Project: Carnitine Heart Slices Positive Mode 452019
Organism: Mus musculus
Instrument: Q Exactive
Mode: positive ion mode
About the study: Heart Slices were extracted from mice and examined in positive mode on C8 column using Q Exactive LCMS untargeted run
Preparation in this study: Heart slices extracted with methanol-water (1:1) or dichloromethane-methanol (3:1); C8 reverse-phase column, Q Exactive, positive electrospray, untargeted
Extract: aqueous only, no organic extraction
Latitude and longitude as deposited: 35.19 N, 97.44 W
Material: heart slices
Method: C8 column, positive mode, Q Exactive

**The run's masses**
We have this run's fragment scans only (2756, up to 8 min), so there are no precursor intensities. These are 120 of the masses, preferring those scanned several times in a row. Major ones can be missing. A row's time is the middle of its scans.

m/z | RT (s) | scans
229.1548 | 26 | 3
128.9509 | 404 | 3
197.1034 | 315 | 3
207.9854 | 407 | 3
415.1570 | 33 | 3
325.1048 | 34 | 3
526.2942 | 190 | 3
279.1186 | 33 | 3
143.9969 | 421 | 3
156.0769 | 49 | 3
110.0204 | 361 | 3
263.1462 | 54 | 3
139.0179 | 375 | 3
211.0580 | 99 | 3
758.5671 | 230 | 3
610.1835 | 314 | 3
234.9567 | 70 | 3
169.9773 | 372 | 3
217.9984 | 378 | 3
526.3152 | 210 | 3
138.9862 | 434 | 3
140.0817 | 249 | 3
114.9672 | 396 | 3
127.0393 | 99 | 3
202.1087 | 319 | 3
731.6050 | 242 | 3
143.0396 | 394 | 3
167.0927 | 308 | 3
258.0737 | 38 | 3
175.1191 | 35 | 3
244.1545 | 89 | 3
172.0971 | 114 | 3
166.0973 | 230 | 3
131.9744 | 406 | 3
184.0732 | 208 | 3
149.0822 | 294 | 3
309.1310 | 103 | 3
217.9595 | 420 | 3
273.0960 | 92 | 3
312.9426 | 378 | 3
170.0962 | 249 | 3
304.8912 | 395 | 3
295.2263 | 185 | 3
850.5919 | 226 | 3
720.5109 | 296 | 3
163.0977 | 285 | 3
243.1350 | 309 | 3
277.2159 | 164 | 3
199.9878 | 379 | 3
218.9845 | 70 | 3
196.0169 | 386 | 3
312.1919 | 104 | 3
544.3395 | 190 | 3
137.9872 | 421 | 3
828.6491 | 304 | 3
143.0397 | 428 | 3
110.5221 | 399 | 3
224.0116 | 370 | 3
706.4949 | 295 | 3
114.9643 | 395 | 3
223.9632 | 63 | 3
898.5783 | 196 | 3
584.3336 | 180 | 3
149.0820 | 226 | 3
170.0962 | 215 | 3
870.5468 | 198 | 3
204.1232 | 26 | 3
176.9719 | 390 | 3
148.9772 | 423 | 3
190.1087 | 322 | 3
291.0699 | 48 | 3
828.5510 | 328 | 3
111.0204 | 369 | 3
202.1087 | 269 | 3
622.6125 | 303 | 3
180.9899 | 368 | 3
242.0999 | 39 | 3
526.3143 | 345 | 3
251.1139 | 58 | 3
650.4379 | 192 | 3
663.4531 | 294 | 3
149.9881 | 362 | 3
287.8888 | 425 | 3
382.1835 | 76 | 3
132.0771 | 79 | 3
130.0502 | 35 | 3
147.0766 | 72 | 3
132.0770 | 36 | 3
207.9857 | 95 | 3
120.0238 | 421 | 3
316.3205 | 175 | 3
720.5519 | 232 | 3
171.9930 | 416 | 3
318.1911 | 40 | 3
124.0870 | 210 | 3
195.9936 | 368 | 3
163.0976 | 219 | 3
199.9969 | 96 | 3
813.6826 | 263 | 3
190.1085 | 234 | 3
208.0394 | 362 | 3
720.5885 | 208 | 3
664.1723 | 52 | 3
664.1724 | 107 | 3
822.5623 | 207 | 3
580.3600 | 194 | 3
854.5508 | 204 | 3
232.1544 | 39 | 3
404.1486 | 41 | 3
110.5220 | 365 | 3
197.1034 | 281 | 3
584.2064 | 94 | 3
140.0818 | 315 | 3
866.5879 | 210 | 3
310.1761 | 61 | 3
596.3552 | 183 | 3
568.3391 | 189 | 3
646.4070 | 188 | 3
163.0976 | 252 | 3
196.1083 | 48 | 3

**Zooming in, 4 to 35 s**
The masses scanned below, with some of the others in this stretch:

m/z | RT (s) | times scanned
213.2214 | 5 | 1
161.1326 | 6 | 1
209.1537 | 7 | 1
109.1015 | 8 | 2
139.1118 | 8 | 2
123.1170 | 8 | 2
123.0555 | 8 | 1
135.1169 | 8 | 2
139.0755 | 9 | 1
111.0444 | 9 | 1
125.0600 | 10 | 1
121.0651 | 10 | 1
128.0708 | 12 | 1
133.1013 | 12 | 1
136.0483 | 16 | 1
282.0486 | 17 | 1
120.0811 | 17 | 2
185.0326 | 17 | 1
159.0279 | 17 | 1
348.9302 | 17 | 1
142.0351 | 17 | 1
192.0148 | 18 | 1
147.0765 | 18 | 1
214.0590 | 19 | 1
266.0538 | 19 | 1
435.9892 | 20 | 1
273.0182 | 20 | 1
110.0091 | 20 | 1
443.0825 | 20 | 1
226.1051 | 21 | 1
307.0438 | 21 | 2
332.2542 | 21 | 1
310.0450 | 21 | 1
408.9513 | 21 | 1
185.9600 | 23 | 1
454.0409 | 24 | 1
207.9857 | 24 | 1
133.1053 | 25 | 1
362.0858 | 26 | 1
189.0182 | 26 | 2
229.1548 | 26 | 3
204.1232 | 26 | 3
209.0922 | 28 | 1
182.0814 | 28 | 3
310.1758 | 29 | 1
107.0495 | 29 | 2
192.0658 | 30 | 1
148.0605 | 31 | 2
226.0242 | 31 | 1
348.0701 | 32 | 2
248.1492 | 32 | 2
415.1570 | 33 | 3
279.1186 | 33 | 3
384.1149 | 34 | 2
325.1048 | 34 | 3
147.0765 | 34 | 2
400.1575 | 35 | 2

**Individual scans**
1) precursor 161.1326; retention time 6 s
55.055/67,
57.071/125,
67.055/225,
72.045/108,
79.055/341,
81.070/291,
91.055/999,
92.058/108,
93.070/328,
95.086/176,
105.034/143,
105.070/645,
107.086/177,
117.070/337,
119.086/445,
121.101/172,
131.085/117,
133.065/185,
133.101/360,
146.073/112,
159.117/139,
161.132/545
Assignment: Peaks explained: 105.070 C8H9+, 91.055 C7H7+. Composition C12H17+; not identified further.

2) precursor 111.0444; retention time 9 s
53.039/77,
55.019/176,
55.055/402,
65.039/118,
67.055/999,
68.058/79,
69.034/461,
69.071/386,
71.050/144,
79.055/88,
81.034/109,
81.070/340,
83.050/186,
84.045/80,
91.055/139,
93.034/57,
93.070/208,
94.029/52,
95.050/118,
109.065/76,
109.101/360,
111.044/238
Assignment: Fragments: 69.034 C4H5O+, 67.055 C5H7+, 55.055 C4H7+. Composition C6H7O2+; not identified further.

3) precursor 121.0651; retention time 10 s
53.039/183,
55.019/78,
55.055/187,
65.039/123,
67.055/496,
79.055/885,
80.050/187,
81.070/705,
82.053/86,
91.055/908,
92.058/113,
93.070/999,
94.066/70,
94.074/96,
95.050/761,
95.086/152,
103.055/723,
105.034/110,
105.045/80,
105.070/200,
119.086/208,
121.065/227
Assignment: Fragment formulas: 95.050 C6H7O+, 93.070 C7H9+, 91.055 C7H7+, 79.055 C6H7+. Composition C8H9O+; not identified further. Class: Benzene and substituted derivatives.

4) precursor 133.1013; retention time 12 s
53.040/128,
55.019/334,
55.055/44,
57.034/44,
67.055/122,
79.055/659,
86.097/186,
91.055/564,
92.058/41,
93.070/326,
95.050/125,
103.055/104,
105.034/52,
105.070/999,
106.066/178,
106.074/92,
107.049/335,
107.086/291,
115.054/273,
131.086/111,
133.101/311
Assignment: Mass differences fit C2H4 to 105.070, C3H6 to 91.055. Small ions: 107.086 C8H11+, 105.070 C8H9+, 93.070 C7H9+, 91.055 C7H7+, 79.055 C6H7+. Commonly read as 91.055 (benzyl or tropylium), though other structures fit.

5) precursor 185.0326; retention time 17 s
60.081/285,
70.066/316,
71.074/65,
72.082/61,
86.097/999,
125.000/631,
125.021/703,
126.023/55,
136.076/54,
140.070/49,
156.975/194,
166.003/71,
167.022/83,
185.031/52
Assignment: Tentative composition C5H10KN2O3+. Another ion of the same compound would help confirm this.

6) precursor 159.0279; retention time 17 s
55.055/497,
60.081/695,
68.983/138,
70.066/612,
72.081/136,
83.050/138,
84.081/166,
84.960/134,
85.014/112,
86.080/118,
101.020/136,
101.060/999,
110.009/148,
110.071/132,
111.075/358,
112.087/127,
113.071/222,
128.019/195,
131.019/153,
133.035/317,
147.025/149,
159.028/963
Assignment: Small ions: 83.050 C5H7O+, 55.055 C4H7+.

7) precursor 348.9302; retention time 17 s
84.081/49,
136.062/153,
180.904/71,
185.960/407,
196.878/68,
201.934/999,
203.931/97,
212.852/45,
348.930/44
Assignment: Reads as inorganic or metal-containing ion.

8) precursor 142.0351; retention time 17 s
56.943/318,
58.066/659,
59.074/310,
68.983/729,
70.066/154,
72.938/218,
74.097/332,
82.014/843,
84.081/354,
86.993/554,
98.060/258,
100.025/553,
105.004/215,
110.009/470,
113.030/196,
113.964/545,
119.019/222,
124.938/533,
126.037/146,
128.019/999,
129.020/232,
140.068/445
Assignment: Reads as inorganic or metal-containing ion. A better scan would help confirm this.

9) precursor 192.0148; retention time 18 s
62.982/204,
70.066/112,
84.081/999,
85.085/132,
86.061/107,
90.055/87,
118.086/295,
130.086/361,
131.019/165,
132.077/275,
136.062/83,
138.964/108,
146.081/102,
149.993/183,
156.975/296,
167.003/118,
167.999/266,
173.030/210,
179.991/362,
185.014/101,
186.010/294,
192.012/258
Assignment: Unknown.

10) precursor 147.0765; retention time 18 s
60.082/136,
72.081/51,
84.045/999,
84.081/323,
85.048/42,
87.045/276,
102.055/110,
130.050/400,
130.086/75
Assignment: Mass differences fit NH3 to 130.050, CH3NO to 102.055. Assigned ions: 130.050 C5H8NO3+, 84.045 C4H6NO+. Likely Glutamine, NC(=O)CCC(N)C(=O)O (C5H10N2O3, [M+H]+). Class: Carboxylic acids and derivatives.
Candidates for C5H10N2O3 [M+H]+, with the chance of each: Glutamine, NC(=O)CCC(N)C(=O)O (0.88); not listed (0.12)

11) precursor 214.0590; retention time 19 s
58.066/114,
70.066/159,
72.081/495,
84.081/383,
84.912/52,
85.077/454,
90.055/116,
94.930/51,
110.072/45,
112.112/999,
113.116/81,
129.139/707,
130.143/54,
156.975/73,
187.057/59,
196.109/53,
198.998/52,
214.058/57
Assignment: Tentative composition C6H13KN3O3+. The call may need more than this one scan.

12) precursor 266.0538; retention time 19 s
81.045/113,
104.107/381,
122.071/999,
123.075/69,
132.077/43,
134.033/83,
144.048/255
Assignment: Small ions: 122.071 C6H8N3+, 81.045 C4H5N2+.

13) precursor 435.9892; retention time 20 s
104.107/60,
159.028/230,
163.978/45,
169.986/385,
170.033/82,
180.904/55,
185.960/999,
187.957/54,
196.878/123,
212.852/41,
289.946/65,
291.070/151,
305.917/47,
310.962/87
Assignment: Reads as inorganic or metal-containing ion.

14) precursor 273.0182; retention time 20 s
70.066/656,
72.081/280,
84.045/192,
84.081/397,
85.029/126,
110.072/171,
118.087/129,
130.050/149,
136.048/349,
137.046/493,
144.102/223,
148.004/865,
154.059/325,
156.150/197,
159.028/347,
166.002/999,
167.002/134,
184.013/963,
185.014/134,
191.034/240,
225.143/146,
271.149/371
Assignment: Composition C4H14N2NaO6S2+; not identified further. Another ion of the same compound would help confirm this.

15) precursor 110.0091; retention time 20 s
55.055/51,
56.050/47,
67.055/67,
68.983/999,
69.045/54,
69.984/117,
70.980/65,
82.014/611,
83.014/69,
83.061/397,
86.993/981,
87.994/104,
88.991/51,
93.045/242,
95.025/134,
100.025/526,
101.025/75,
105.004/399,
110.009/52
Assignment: Likely magnesium adduct ion: MgC3H4NO2+.

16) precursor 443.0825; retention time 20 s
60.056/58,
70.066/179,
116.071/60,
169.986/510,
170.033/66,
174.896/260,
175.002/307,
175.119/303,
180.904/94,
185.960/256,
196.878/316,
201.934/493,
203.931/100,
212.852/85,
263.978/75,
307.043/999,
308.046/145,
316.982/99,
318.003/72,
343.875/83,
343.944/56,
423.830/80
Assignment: Reads as inorganic or metal-containing ion.

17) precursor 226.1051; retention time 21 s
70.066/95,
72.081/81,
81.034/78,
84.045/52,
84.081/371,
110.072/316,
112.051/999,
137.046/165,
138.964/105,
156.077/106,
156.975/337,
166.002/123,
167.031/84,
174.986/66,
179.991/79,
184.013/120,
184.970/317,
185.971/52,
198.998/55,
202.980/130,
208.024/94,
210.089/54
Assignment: Tentative composition C9H17NNaO4+. Another ion of the same compound would help confirm this.

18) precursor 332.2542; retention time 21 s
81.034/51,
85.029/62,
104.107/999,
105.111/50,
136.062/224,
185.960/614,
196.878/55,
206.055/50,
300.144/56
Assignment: Small ions: 104.107 C5H14NO+, 85.029 C4H5O2+, 81.034 C5H5O+. Commonly read as 104.107 (choline), though other structures fit.

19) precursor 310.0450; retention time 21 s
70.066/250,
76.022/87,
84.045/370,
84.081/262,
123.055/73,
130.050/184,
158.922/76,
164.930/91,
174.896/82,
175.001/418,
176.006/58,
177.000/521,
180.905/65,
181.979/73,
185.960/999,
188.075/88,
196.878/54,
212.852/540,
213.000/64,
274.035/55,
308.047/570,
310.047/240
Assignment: Small ions: 130.050 C5H8NO3+, 84.081 C5H10N+, 84.045 C4H6NO+, 70.066 C4H8N+. Commonly read as 84.081 (lysine or pipecolate immonium), 84.045 (glutamate or glutamine fragment), 70.066 (proline immonium), though other structures fit.

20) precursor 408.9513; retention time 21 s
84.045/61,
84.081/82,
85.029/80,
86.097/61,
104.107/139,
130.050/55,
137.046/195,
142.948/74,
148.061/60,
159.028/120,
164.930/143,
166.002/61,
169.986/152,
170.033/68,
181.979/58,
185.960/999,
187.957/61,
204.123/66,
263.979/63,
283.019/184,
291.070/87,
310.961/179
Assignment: Reads as inorganic or metal-containing ion. A better scan would help confirm this.

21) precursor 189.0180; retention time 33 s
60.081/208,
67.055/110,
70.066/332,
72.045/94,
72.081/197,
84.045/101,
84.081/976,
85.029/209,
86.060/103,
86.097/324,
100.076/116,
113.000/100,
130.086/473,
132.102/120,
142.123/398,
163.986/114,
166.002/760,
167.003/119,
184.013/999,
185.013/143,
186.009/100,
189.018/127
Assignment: Small ions: 85.029 C4H5O2+, 84.045 C4H6NO+, 72.045 C3H6NO+. Commonly read as 85.029 (the acylcarnitine marker), though other structures fit.

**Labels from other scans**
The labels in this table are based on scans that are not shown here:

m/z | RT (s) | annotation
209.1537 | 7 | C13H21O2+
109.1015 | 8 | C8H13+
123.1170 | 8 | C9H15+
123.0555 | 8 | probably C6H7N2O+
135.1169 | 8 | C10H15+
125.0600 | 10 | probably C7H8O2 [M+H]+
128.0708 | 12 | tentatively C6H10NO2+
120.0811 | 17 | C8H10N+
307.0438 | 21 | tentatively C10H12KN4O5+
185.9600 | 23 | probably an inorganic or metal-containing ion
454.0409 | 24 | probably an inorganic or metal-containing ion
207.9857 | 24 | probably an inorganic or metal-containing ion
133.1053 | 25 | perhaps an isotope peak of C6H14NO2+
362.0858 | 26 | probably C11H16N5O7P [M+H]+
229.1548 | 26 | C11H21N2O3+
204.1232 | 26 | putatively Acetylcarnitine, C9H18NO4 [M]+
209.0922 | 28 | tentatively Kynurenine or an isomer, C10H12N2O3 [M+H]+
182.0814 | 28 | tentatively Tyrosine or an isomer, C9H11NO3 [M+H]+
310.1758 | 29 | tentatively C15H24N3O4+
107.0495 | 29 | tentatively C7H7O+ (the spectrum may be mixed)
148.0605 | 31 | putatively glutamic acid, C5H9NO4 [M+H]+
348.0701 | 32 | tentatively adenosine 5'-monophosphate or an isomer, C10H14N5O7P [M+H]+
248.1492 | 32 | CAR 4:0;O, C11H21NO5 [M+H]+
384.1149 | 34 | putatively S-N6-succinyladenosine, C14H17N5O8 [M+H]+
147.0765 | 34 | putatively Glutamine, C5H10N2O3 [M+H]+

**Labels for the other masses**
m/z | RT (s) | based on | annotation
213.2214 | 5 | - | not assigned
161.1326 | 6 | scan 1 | C12H17+
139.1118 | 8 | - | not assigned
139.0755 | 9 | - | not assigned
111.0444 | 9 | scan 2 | C6H7O2+
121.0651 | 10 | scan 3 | C8H9O+
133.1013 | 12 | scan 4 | not assigned
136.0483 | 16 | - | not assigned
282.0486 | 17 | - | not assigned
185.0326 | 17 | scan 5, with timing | probably [M+K]+ of the molecule that gives 147.0765 (likely Glutamine)
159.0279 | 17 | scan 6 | not assigned
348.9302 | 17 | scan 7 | probably an inorganic or metal-containing ion
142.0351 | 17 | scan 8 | probably an inorganic or metal-containing ion
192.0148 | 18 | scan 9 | not assigned
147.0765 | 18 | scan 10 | likely Glutamine, C5H10N2O3 [M+H]+
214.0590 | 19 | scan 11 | tentatively C6H13KN3O3+
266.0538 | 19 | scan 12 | not assigned
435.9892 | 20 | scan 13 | probably an inorganic or metal-containing ion
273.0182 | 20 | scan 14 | probably C4H14N2NaO6S2+
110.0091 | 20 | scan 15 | probably a magnesium adduct ion
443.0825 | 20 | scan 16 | probably an inorganic or metal-containing ion
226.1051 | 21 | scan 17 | tentatively C9H17NNaO4+
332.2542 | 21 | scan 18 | not assigned
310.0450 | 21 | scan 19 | not assigned
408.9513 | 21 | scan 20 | probably an inorganic or metal-containing ion
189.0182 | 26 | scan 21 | not assigned
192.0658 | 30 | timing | probably [M+H-NH3]+ of the molecule that gives 209.0922 (tentatively Kynurenine or an isomer)
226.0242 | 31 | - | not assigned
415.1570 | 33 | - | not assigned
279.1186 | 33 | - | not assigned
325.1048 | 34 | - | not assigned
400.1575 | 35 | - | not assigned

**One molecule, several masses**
- At 18 s, 2 masses probably come from one molecule, likely Glutamine (C5H10N2O3): 147.0765 [M+H]+ and 185.0326 [M+K]+.
- At 28 s, 2 masses probably come from one molecule, tentatively Kynurenine or an isomer (C10H12N2O3): 209.0922 [M+H]+ and 192.0658 [M+H-NH3]+.